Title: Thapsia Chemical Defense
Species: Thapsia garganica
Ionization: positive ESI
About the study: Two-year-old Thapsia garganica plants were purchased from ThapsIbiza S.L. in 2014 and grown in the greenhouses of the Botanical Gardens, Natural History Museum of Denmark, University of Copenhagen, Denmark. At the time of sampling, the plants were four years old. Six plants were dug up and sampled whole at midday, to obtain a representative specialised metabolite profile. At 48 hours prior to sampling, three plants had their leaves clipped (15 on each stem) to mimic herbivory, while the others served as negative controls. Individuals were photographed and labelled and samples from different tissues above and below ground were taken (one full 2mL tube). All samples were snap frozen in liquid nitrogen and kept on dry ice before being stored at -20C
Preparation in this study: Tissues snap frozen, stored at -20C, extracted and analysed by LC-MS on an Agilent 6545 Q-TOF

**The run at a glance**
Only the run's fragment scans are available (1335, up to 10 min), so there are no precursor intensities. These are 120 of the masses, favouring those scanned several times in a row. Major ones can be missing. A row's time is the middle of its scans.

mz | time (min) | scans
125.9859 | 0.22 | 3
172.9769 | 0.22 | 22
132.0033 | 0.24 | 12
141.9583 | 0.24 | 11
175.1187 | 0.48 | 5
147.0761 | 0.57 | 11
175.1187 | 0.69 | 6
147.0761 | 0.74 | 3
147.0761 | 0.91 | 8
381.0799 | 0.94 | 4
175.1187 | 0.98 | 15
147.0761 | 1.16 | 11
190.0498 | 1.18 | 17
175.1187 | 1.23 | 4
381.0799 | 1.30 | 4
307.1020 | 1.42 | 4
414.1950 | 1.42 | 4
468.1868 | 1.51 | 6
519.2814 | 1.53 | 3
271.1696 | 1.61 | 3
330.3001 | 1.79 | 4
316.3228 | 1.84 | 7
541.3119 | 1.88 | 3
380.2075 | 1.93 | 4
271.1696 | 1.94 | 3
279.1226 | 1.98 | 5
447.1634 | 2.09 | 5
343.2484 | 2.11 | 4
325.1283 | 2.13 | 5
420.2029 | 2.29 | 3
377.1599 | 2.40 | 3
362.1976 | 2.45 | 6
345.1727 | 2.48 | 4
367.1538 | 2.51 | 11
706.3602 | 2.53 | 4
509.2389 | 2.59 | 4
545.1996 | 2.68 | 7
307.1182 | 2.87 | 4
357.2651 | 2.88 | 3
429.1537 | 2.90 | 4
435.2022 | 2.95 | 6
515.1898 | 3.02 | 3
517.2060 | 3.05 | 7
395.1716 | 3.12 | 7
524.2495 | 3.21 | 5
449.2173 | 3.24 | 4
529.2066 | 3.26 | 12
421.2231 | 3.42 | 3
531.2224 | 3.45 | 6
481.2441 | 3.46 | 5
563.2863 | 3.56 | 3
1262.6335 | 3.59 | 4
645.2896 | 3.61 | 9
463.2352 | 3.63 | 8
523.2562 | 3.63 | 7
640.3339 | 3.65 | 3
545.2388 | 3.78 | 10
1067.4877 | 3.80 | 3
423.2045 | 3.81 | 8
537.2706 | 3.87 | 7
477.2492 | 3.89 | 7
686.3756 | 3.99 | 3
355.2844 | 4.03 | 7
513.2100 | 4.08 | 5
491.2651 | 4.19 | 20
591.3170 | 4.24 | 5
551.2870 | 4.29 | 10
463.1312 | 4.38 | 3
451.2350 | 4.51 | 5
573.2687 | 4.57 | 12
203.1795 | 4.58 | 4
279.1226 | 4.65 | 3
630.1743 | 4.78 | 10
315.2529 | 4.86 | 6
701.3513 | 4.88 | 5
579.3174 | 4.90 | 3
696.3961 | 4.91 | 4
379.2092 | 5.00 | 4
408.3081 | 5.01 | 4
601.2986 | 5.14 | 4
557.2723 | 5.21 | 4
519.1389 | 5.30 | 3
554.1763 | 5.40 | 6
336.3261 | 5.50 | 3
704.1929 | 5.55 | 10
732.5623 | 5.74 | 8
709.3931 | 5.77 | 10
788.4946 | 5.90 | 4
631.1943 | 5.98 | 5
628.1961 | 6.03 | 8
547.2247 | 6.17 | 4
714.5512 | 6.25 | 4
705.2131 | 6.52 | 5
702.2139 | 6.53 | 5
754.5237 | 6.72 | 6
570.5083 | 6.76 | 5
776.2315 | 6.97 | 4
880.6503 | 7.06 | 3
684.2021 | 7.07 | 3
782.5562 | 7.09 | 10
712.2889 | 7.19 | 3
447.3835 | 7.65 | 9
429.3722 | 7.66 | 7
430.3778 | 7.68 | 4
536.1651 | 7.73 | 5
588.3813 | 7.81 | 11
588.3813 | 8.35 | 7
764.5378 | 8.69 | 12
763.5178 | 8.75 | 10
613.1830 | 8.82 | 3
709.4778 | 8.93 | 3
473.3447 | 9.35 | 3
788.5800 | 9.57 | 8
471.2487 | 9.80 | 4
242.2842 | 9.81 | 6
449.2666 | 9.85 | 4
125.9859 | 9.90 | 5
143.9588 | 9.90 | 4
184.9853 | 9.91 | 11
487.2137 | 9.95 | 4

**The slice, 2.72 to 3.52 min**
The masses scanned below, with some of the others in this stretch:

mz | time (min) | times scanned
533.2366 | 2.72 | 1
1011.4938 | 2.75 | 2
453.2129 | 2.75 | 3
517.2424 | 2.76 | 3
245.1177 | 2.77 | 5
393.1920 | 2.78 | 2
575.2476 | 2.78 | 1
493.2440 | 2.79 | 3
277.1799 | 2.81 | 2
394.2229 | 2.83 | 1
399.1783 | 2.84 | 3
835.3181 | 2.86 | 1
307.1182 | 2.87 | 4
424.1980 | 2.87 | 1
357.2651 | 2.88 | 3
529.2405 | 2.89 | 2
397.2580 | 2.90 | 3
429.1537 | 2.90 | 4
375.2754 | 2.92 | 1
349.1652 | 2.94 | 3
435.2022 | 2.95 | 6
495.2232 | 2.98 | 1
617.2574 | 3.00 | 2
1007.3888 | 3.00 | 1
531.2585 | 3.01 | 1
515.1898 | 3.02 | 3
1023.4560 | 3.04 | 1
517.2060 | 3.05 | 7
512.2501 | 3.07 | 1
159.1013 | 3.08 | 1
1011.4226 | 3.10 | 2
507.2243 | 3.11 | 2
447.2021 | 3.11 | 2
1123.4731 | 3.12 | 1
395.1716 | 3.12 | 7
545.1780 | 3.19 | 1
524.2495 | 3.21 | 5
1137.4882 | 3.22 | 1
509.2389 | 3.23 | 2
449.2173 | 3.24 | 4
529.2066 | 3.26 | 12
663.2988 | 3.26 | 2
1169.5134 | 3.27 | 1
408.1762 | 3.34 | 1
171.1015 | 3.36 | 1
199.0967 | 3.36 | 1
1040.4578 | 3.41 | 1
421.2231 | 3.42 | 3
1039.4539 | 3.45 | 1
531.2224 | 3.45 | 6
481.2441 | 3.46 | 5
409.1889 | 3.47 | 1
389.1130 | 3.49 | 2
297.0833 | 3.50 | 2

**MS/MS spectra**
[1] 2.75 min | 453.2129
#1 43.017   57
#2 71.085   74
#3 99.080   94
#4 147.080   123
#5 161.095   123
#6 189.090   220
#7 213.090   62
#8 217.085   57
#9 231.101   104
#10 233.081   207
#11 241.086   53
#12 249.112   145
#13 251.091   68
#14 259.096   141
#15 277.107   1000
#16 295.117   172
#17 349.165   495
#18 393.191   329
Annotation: Likely formula C23H32O9 ([M+H]+, ion C23H33O9+).
Assigned peaks:
m/z 393.191 C21H29O7+ loss of C2H4O2
m/z 349.165 C19H25O6+
m/z 295.117 C15H19O6+
m/z 277.107 C15H17O5+
m/z 259.096 C15H15O4+
m/z 251.091 C13H15O5+
m/z 249.112 C14H17O4+
m/z 241.086 C15H13O3+
m/z 233.081 C13H13O4+
m/z 231.101 C14H15O3+
m/z 217.085 C13H13O3+
m/z 213.090 C14H13O2+
m/z 189.090 C12H13O2+
m/z 161.095 C11H13O+
m/z 147.080 C10H11O+
m/z 99.080 C6H11O+
m/z 71.085 C5H11+
m/z 43.017 C2H3O+

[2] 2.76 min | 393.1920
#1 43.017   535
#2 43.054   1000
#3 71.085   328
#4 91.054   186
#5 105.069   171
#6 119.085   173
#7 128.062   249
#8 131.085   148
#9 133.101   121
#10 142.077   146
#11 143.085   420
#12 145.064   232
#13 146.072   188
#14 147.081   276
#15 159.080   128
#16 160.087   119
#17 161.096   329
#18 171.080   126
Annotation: Likely formula C21H28O7 ([M+H]+, ion C21H29O7+).
Assigned peaks:
m/z 171.080 C12H11O+
m/z 161.096 C11H13O+
m/z 160.087 C11H12O+•
m/z 159.080 C11H11O+
m/z 147.081 C10H11O+
m/z 146.072 C10H10O+•
m/z 145.064 C10H9O+
m/z 143.085 C11H11+
m/z 142.077 C11H10+•
m/z 133.101 C10H13+
m/z 131.085 C10H11+
m/z 128.062 C10H8+•
m/z 119.085 C9H11+
m/z 105.069 C8H9+
m/z 91.054 C7H7+
m/z 71.085 C5H11+
m/z 43.054 C3H7+
m/z 43.017 C2H3O+

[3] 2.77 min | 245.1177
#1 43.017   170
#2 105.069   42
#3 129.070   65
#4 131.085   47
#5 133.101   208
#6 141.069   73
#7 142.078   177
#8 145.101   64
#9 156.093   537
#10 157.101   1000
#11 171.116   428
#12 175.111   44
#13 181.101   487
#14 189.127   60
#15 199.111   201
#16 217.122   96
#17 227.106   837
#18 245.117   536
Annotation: Ion formula C15H17O3+; adduct and structure open.
Assigned peaks:
m/z 245.117 C15H17O3+ (precursor)
m/z 227.106 C15H15O2+ loss of H2O
m/z 217.122 C14H17O2+ loss of CO
m/z 199.111 C14H15O+ loss of CH2O2
m/z 189.127 C13H17O+ loss of C2O2
m/z 181.101 C14H13+ loss of CH2O2 + H2O
m/z 175.111 C12H15O+ loss of C3H2O2
m/z 171.116 C13H15+ loss of C2H2O3
m/z 157.101 C12H13+ loss of C3H4O3
m/z 156.093 C12H12+•
m/z 145.101 C11H13+
m/z 142.078 C11H10+•
m/z 141.069 C11H9+
m/z 133.101 C10H13+
m/z 131.085 C10H11+
m/z 129.070 C10H9+
m/z 105.069 C8H9+
m/z 43.017 C2H3O+

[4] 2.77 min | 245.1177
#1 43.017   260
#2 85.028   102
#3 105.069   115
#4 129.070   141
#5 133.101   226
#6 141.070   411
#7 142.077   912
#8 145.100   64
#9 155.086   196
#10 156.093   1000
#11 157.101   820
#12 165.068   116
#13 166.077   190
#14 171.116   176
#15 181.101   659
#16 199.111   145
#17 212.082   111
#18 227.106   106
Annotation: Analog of Pterosin A (Cc1cc2c(c(C)c1CCO)C(=O)C(C)(CO)C2); mass difference -4.0313, -H4. 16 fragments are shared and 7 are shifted. So [M+H]+ of C15H16O3. The link is tentative.
Assigned peaks:
m/z 199.111 C14H15O+ loss of CH2O2
m/z 181.101 C14H13+ loss of CH2O2 + H2O
m/z 171.116 C13H15+ loss of C2H2O3
m/z 166.077 C13H10+•
m/z 157.101 C12H13+ loss of C3H4O3
m/z 156.093 C12H12+•
m/z 155.086 C12H11+ loss of C3H6O3
m/z 145.100 C11H13+
m/z 142.077 C11H10+•
m/z 141.070 C11H9+
m/z 133.101 C10H13+
m/z 129.070 C10H9+
m/z 105.069 C8H9+

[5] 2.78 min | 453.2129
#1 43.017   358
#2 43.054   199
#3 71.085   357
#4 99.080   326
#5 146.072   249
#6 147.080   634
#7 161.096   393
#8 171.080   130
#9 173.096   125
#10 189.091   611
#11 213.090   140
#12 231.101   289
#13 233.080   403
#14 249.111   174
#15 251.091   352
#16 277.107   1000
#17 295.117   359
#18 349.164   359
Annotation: Likely formula C23H32O9 ([M+H]+, ion C23H33O9+).
Assigned peaks:
m/z 349.164 C19H25O6+
m/z 295.117 C15H19O6+
m/z 277.107 C15H17O5+
m/z 251.091 C13H15O5+
m/z 249.111 C14H17O4+
m/z 233.080 C13H13O4+
m/z 231.101 C14H15O3+
m/z 213.090 C14H13O2+
m/z 189.091 C12H13O2+
m/z 173.096 C12H13O+
m/z 171.080 C12H11O+
m/z 161.096 C11H13O+
m/z 147.080 C10H11O+
m/z 146.072 C10H10O+•
m/z 99.080 C6H11O+
m/z 71.085 C5H11+
m/z 43.054 C3H7+
m/z 43.017 C2H3O+

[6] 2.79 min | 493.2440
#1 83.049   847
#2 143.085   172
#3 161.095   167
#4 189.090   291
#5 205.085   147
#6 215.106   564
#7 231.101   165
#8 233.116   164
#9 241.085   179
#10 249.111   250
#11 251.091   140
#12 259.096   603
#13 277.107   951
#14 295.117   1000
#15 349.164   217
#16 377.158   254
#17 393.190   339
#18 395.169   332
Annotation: Likely formula C26H36O9 ([M+H]+, ion C26H37O9+).
Assigned peaks:
m/z 395.169 C20H27O8+ loss of C6H10O
m/z 393.190 C21H29O7+
m/z 377.158 C20H25O7+
m/z 349.164 C19H25O6+
m/z 295.117 C15H19O6+
m/z 277.107 C15H17O5+
m/z 259.096 C15H15O4+
m/z 251.091 C13H15O5+
m/z 249.111 C14H17O4+
m/z 241.085 C15H13O3+
m/z 233.116 C14H17O3+
m/z 231.101 C14H15O3+
m/z 215.106 C14H15O2+
m/z 205.085 C12H13O3+
m/z 189.090 C12H13O2+
m/z 161.095 C11H13O+
m/z 143.085 C11H11+
m/z 83.049 C5H7O+

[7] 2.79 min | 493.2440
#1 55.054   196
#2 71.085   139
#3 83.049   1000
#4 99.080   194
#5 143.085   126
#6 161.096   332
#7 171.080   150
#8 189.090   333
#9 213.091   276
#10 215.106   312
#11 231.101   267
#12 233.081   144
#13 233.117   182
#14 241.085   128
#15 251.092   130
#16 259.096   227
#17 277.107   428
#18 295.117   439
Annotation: Likely formula C26H36O9 ([M+H]+, ion C26H37O9+).
Assigned peaks:
m/z 295.117 C15H19O6+
m/z 277.107 C15H17O5+
m/z 259.096 C15H15O4+
m/z 251.092 C13H15O5+
m/z 241.085 C15H13O3+
m/z 233.117 C14H17O3+
m/z 233.081 C13H13O4+
m/z 231.101 C14H15O3+
m/z 215.106 C14H15O2+
m/z 213.091 C14H13O2+
m/z 189.090 C12H13O2+
m/z 171.080 C12H11O+
m/z 161.096 C11H13O+
m/z 143.085 C11H11+
m/z 99.080 C6H11O+
m/z 83.049 C5H7O+
m/z 71.085 C5H11+
m/z 55.054 C4H7+

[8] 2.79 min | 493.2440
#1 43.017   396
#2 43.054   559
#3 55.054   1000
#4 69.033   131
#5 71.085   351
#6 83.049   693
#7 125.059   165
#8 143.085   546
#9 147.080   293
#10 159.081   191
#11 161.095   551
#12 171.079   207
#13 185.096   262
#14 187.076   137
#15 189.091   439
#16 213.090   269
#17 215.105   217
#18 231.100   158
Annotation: Ion formula C26H37O9+; adduct and structure open.
Assigned peaks:
m/z 231.100 C14H15O3+
m/z 215.105 C14H15O2+
m/z 213.090 C14H13O2+
m/z 189.091 C12H13O2+
m/z 187.076 C12H11O2+
m/z 185.096 C13H13O+
m/z 171.079 C12H11O+
m/z 161.095 C11H13O+
m/z 159.081 C11H11O+
m/z 147.080 C10H11O+
m/z 143.085 C11H11+
m/z 125.059 C7H9O2+
m/z 83.049 C5H7O+
m/z 71.085 C5H11+
m/z 69.033 C4H5O+
m/z 55.054 C4H7+
m/z 43.054 C3H7+
m/z 43.017 C2H3O+

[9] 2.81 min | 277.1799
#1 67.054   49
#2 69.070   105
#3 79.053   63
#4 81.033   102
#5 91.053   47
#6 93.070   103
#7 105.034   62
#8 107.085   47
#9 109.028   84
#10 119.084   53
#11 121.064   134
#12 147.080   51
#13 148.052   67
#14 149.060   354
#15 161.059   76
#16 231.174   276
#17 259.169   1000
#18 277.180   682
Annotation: Ion formula C17H25O3+; adduct and structure open.
Assigned peaks:
m/z 277.180 C17H25O3+ (precursor)
m/z 259.169 C17H23O2+ loss of H2O
m/z 231.174 C16H23O+ loss of CH2O2
m/z 161.059 C10H9O2+
m/z 149.060 C9H9O2+
m/z 147.080 C10H11O+
m/z 121.064 C8H9O+
m/z 119.084 C9H11+
m/z 109.028 C6H5O2+
m/z 107.085 C8H11+
m/z 105.034 C7H5O+
m/z 93.070 C7H9+
m/z 91.053 C7H7+
m/z 81.033 C5H5O+
m/z 79.053 C6H7+
m/z 69.070 C5H9+
m/z 67.054 C5H7+

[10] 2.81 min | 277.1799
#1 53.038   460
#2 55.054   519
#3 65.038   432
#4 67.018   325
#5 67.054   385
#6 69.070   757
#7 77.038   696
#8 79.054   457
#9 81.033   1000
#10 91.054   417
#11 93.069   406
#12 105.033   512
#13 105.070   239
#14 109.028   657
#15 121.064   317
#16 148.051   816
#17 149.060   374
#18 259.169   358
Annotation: Ion formula C17H25O3+; adduct and structure open.
Assigned peaks:
m/z 259.169 C17H23O2+ loss of H2O
m/z 149.060 C9H9O2+
m/z 148.051 C9H8O2+•
m/z 121.064 C8H9O+
m/z 109.028 C6H5O2+
m/z 105.070 C8H9+
m/z 105.033 C7H5O+
m/z 93.069 C7H9+
m/z 91.054 C7H7+
m/z 81.033 C5H5O+
m/z 79.054 C6H7+
m/z 77.038 C6H5+
m/z 69.070 C5H9+
m/z 67.054 C5H7+
m/z 67.018 C4H3O+
m/z 65.038 C5H5+
m/z 55.054 C4H7+
m/z 53.038 C4H5+

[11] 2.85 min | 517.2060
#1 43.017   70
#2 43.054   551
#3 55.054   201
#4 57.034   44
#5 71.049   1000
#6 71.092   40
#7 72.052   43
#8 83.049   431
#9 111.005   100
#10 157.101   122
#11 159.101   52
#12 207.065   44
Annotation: [M+Na]+ of C25H34O10; best candidate, uncertain: CC=C(C)C(=O)OC(c1cc(OC)c2c(c1)OCO2)C(C)OC(=O)C(C)(O)C(C)OC(=O)CCC.
Ranked candidates for C25H34O10 [M+Na]+:
CC=C(C)C(=O)OC(c1cc(OC)c2c(c1)OCO2)C(C)OC(=O)C(C)(O)C(C)OC(=O)CCC, p=0.53
none of these, p=0.47
Assigned peaks:
m/z 207.065 C11H11O4+
m/z 159.101 C8H15O3+
m/z 157.101 C12H13+
m/z 111.005 C3H4NaO3+
m/z 83.049 C5H7O+
m/z 71.049 C4H7O+
m/z 57.034 C3H5O+
m/z 55.054 C4H7+
m/z 43.054 C3H7+
m/z 43.017 C2H3O+

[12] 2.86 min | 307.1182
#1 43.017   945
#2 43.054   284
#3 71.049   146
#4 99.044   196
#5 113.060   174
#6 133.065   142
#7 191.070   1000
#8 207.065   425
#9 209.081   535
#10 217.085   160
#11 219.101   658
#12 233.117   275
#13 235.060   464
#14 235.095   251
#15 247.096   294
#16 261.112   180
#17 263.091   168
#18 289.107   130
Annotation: Ion formula C16H19O6+; adduct and structure open.
Assigned peaks:
m/z 289.107 C16H17O5+ loss of H2O
m/z 263.091 C14H15O5+ loss of C2H4O
m/z 261.112 C15H17O4+ loss of CH2O2
m/z 247.096 C14H15O4+ loss of C2H4O2
m/z 235.095 C13H15O4+ loss of C3H4O2
m/z 235.060 C12H11O5+ loss of C4H8O
m/z 233.117 C14H17O3+ loss of C2H2O3
m/z 219.101 C13H15O3+ loss of C3H4O3
m/z 217.085 C13H13O3+ loss of C3H6O3
m/z 209.081 C11H13O4+ loss of C5H6O2
m/z 207.065 C11H11O4+
m/z 191.070 C11H11O3+
m/z 133.065 C9H9O+
m/z 113.060 C6H9O2+
m/z 99.044 C5H7O2+
m/z 71.049 C4H7O+
m/z 43.054 C3H7+
m/z 43.017 C2H3O+

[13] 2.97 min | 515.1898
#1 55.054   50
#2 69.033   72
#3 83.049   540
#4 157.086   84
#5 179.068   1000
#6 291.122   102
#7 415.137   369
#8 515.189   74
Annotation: Likely formula C25H32O10 ([M+Na]+, ion C25H32NaO10+). Class: Benzodioxoles.
Assigned peaks:
m/z 515.189 C25H32NaO10+ (precursor)
m/z 291.122 C16H19O5+
m/z 179.068 C8H12NaO3+
m/z 157.086 C8H13O3+
m/z 83.049 C5H7O+
m/z 69.033 C4H5O+
m/z 55.054 C4H7+

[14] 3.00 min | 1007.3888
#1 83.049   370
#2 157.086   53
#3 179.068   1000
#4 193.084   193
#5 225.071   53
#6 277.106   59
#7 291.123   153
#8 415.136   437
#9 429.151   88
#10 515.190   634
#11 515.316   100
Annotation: Appears at about the same time as scan 13, and together they fit one molecule, C25H32O10, as [M+Na]+ there and [2M+Na]+ here. So this ion is probably C50H64NaO20+.
Assigned peaks:
m/z 429.151 C21H26NaO8+
m/z 291.123 C16H19O5+
m/z 277.106 C15H17O5+
m/z 179.068 C8H12NaO3+
m/z 157.086 C8H13O3+
m/z 83.049 C5H7O+

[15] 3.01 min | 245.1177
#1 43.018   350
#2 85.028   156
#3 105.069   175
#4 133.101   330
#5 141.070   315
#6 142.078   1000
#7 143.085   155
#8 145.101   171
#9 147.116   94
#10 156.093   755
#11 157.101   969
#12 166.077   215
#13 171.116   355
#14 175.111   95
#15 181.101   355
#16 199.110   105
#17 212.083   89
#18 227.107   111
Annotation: Level 3: related to the [M+H-H2O]+ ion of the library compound, CC1=C2CC3OC3(C)CCC3OC3(C)CC2(O)OC1=O, with -H2O (-18.0106 Da). 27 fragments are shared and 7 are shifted. That gives C15H17O3+. Treat the relationship as a lead only.
Assigned peaks:
m/z 227.107 C15H15O2+ loss of H2O
m/z 199.110 C14H15O+ loss of CH2O2
m/z 181.101 C14H13+ loss of CH2O2 + H2O
m/z 175.111 C12H15O+ loss of C3H2O2
m/z 171.116 C13H15+ loss of C2H2O3
m/z 166.077 C13H10+•
m/z 157.101 C12H13+ loss of C3H4O3
m/z 156.093 C12H12+•
m/z 147.116 C11H15+ loss of C4H2O3
m/z 145.101 C11H13+
m/z 143.085 C11H11+
m/z 142.078 C11H10+•
m/z 141.070 C11H9+
m/z 133.101 C10H13+
m/z 105.069 C8H9+

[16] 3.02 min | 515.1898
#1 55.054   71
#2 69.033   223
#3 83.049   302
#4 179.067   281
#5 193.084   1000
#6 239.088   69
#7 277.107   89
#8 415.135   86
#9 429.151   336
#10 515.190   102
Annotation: Likely formula C25H32O10 ([M+Na]+, ion C25H32NaO10+).
Assigned peaks:
m/z 515.190 C25H32NaO10+ (precursor)
m/z 415.135 C20H24NaO8+
m/z 277.107 C15H17O5+
m/z 239.088 C10H16NaO5+
m/z 193.084 C9H14NaO3+
m/z 179.067 C8H12NaO3+
m/z 83.049 C5H7O+
m/z 69.033 C4H5O+
m/z 55.054 C4H7+

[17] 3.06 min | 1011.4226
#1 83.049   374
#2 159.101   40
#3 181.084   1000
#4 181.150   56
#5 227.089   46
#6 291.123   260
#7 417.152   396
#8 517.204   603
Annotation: This mass peaks at the same time as that of scan 11, and the two masses fit one molecule, C25H34O10, as [M+Na]+ there and [2M+Na]+ here. The ion is then C50H68NaO20+.
Assigned peaks:
m/z 291.123 C16H19O5+
m/z 227.089 C9H16NaO5+
m/z 181.084 C8H14NaO3+
m/z 159.101 C8H15O3+
m/z 83.049 C5H7O+

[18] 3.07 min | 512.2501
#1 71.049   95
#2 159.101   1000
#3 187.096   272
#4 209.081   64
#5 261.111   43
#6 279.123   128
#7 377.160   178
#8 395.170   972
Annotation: This mass peaks at the same time as that of scan 11, and together they fit one molecule, C25H34O10, as [M+Na]+ there and [M+NH4]+ here. So this ion is probably C25H38NO10+.
Ranked candidates for C25H34O10 [M+NH4]+:
CC=C(C)C(=O)OC(c1cc(OC)c2c(c1)OCO2)C(C)OC(=O)C(C)(O)C(C)OC(=O)CCC, p=0.14
none of these, p=0.86
Assigned peaks:
m/z 395.170 C20H27O8+
m/z 377.160 C20H25O7+
m/z 279.123 C15H19O5+
m/z 261.111 C15H17O4+
m/z 209.081 C11H13O4+
m/z 187.096 C9H15O4+
m/z 159.101 C8H15O3+
m/z 71.049 C4H7O+

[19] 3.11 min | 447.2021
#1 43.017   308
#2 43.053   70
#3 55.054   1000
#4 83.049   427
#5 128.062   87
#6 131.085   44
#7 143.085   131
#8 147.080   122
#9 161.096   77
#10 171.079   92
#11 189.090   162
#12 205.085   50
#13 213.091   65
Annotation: Likely formula C24H30O8 ([M+H]+, ion C24H31O8+).
Assigned peaks:
m/z 213.091 C14H13O2+
m/z 205.085 C12H13O3+
m/z 189.090 C12H13O2+
m/z 171.079 C12H11O+
m/z 161.096 C11H13O+
m/z 147.080 C10H11O+
m/z 143.085 C11H11+
m/z 131.085 C10H11+
m/z 83.049 C5H7O+
m/z 55.054 C4H7+
m/z 43.053 C3H7+
m/z 43.017 C2H3O+

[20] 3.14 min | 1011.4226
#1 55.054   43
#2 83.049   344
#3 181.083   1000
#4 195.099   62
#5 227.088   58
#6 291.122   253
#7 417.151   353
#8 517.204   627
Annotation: This mass peaks at the same time as that of scan 11, and the two masses fit one molecule, C25H34O10, as [M+Na]+ there and [2M+Na]+ here. The ion is then C50H68NaO20+.
Assigned peaks:
m/z 291.122 C16H19O5+
m/z 227.088 C9H16NaO5+
m/z 195.099 C9H16NaO3+
m/z 181.083 C8H14NaO3+
m/z 83.049 C5H7O+
m/z 55.054 C4H7+

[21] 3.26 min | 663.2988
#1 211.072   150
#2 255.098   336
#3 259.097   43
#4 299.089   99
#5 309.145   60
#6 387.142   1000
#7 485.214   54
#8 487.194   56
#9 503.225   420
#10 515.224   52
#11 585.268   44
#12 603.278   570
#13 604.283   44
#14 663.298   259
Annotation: Likely formula C32H48O13 ([M+Na]+, ion C32H48NaO13+). Class: Carboxylic acids and derivatives.
Assigned peaks:
m/z 663.298 C32H48NaO13+ (precursor)
m/z 515.224 C26H36NaO9+
m/z 487.194 C24H32NaO9+
m/z 485.214 C25H34NaO8+
m/z 309.145 C18H22NaO3+
m/z 259.097 C15H15O4+
m/z 255.098 C14H16NaO3+
m/z 211.072 C12H12NaO2+

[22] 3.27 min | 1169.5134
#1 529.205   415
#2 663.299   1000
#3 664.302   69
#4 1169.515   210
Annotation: Tentatively Escin, CC=C(C)C(=O)OC1C(OC(C)=O)C2(CO)C(O)CC3(C)C(=CCC4C5(C)CCC(OC6OC(C(=O)O)C(OC7OC(CO)C(O)C(O)C7O)C(O)C6OC6OC(CO)C(O)C(O)C6O)C(C)(CO)C5CCC43C)C2CC1(C)C or a related isomer (C55H86O24, [M+K]+).

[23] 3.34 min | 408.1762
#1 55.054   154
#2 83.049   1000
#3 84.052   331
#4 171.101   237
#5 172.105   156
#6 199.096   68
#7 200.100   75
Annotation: By mass alone: 83.049 C5H7O+, 55.054 C4H7+. Formula: undetermined. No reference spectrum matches.

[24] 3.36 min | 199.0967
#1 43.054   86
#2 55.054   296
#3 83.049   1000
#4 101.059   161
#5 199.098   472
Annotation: Ion formula C10H15O4+; adduct and structure open.
Ranked candidates for C10H14O4 [M+H]+:
2-methylbut-2-enoyl 2-methylbut-2-eneperoxoate, CC=C(C)C(=O)OOC(=O)C(C)=CC, p=0.13
(3-methoxy-2-methyl-3-oxoprop-1-enyl) 2-methylbut-2-enoate, CC=C(C)C(=O)OC=C(C)C(=O)OC, p=0.09
none of these, p=0.78
Assigned peaks:
m/z 199.098 C10H15O4+ (precursor)
m/z 101.059 C5H9O2+ loss of C5H6O2
m/z 83.049 C5H7O+
m/z 55.054 C4H7+
m/z 43.054 C3H7+

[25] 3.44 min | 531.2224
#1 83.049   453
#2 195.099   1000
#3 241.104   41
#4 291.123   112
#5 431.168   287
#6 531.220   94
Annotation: Tentatively CC=C(C)C(=O)OC(c1cc(OC)c2c(c1)OCO2)C(C)OC(=O)C(C)(O)C(C)OC(=O)CC(C)C or a related isomer (C26H36O10, [M+Na]+). Class: Benzodioxoles.
Ranked candidates for C26H36O10 [M+Na]+:
CC=C(C)C(=O)OC(c1cc(OC)c2c(c1)OCO2)C(C)OC(=O)C(C)(O)C(C)OC(=O)CC(C)C, p=0.37
CC=C(C)C(=O)OC(c1cc(OC)c2c(c1)OCO2)C(C)OC(=O)C(C)(O)C(C)OC(=O)C(C)CC, p=0.26
COc1cc(C(OC(=O)C=C(C)C)C(C)OC(=O)C(C)(O)C(C)OC(=O)CC(C)C)cc2c1OCO2, p=0.07
none of these, p=0.30
Assigned peaks:
m/z 531.220 C26H36NaO10+ (precursor)
m/z 291.123 C16H19O5+
m/z 241.104 C10H18NaO5+
m/z 195.099 C9H16NaO3+
m/z 83.049 C5H7O+

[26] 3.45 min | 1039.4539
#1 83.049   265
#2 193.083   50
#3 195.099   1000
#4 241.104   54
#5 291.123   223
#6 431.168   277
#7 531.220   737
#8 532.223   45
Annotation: Appears at about the same time as scan 25, and together they fit one molecule, C26H36O10, as [M+Na]+ there and [2M+Na]+ here. The ion is then C52H72NaO20+.
Assigned peaks:
m/z 291.123 C16H19O5+
m/z 241.104 C10H18NaO5+
m/z 195.099 C9H16NaO3+
m/z 193.083 C9H14NaO3+
m/z 83.049 C5H7O+

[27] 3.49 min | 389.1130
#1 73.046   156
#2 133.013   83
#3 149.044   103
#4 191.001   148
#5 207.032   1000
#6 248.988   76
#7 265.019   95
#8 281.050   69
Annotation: Likely siloxane background ion.

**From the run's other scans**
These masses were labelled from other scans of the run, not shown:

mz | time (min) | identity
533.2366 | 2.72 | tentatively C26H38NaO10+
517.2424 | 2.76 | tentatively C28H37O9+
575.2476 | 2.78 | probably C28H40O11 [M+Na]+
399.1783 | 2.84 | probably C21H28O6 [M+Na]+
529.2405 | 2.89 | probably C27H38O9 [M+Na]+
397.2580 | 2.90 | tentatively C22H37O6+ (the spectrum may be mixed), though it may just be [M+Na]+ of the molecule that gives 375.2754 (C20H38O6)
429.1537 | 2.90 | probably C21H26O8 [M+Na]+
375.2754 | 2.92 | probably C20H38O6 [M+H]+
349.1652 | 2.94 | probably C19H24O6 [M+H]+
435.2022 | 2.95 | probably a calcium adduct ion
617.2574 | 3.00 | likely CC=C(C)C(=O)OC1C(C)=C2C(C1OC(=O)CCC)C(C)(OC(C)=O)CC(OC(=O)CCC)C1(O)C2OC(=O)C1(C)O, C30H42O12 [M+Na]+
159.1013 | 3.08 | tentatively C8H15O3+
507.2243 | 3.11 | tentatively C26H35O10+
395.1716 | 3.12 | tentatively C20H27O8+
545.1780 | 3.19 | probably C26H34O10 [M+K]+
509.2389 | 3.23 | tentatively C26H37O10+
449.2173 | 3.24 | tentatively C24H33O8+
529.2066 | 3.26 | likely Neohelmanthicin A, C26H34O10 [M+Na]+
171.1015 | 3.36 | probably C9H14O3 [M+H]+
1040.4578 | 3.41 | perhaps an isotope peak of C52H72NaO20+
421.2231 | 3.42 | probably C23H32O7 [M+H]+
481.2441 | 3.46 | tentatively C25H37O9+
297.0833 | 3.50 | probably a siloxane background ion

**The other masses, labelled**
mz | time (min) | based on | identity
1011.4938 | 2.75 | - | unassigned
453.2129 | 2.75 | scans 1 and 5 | probably C23H32O9 [M+H]+
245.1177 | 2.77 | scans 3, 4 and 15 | probably C15H16O3 [M+H]+
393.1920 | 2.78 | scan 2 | probably C21H28O7 [M+H]+
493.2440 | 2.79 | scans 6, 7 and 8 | probably C26H36O9 [M+H]+
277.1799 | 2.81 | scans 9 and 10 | C17H25O3+
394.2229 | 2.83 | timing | probably [M+NH4]+ of the molecule that gives 399.1783 (C21H28O6)
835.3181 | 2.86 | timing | probably [2M+Na]+ of the molecule that gives 429.1537 (C21H26O8)
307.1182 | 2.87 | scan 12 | C16H19O6+
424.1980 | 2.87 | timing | probably [M+NH4]+ of the molecule that gives 429.1537 (C21H26O8)
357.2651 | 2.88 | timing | probably [M+H-H2O]+ of the molecule that gives 375.2754 (C20H38O6)
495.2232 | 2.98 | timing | probably [M+H]+ of the molecule that gives 517.2060 (C25H34O10)
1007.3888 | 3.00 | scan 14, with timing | probably [2M+Na]+ of the molecule that gives 515.1898 (C25H32O10)
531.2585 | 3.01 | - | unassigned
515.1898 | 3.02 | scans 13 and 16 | probably C25H32O10 [M+Na]+
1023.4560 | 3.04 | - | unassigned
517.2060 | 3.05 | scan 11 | tentatively CC=C(C)C(=O)OC(c1cc(OC)c2c(c1)OCO2)C(C)OC(=O)C(C)(O)C(C)OC(=O)CCC, C25H34O10 [M+Na]+
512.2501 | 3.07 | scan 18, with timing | probably [M+NH4]+ of the molecule that gives 517.2060 (C25H34O10)
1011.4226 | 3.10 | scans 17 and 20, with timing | probably [2M+Na]+ of the molecule that gives 517.2060 (C25H34O10)
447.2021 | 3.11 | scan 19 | probably C24H30O8 [M+H]+
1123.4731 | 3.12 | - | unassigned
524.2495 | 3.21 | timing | probably [M+NH4]+ of the molecule that gives 529.2066 (likely Neohelmanthicin A)
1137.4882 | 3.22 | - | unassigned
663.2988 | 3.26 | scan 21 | probably C32H48O13 [M+Na]+
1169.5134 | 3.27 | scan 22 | tentatively Escin or an isomer, C55H86O24 [M+K]+
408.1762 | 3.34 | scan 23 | unassigned
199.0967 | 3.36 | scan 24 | C10H15O4+
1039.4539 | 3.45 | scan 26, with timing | probably [2M+Na]+ of the molecule that gives 531.2224 (C26H36O10)
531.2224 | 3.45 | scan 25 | tentatively CC=C(C)C(=O)OC(c1cc(OC)c2c(c1)OCO2)C(C)OC(=O)C(C)(O)C(C)OC(=O)CC(C)C or an isomer, C26H36O10 [M+Na]+
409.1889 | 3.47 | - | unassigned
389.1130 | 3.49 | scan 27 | probably a siloxane background ion

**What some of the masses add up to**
- At 2.84 min, 2 masses probably come from one molecule, C21H28O6: 399.1783 [M+Na]+ and 394.2229 [M+NH4]+.
- At 2.90 min, 3 masses probably come from one molecule, C21H26O8: 429.1537 [M+Na]+, 424.1980 [M+NH4]+ and 835.3181 [2M+Na]+.
- At 2.92 min, 2 masses probably come from one molecule, C20H38O6: 375.2754 [M+H]+ and 357.2651 [M+H-H2O]+.
- At 3.02 min, 2 masses probably come from one molecule, C25H32O10: 515.1898 [M+Na]+ and 1007.3888 [2M+Na]+.
- At 3.05 min, 4 masses probably come from one molecule, tentatively CC=C(C)C(=O)OC(c1cc(OC)c2c(c1)OCO2)C(C)OC(=O)C(C)(O)C(C)OC(=O)CCC (C25H34O10): 517.2060 [M+Na]+, 495.2232 [M+H]+, 512.2501 [M+NH4]+ and 1011.4226 [2M+Na]+.
- At 3.26 min, 2 masses probably come from one molecule, likely Neohelmanthicin A (C26H34O10): 529.2066 [M+Na]+ and 524.2495 [M+NH4]+.
- At 3.45 min, 2 masses probably come from one molecule, tentatively CC=C(C)C(=O)OC(c1cc(OC)c2c(c1)OCO2)C(C)OC(=O)C(C)(O)C(C)OC(=O)CC(C)C or an isomer (C26H36O10): 531.2224 [M+Na]+ and 1039.4539 [2M+Na]+.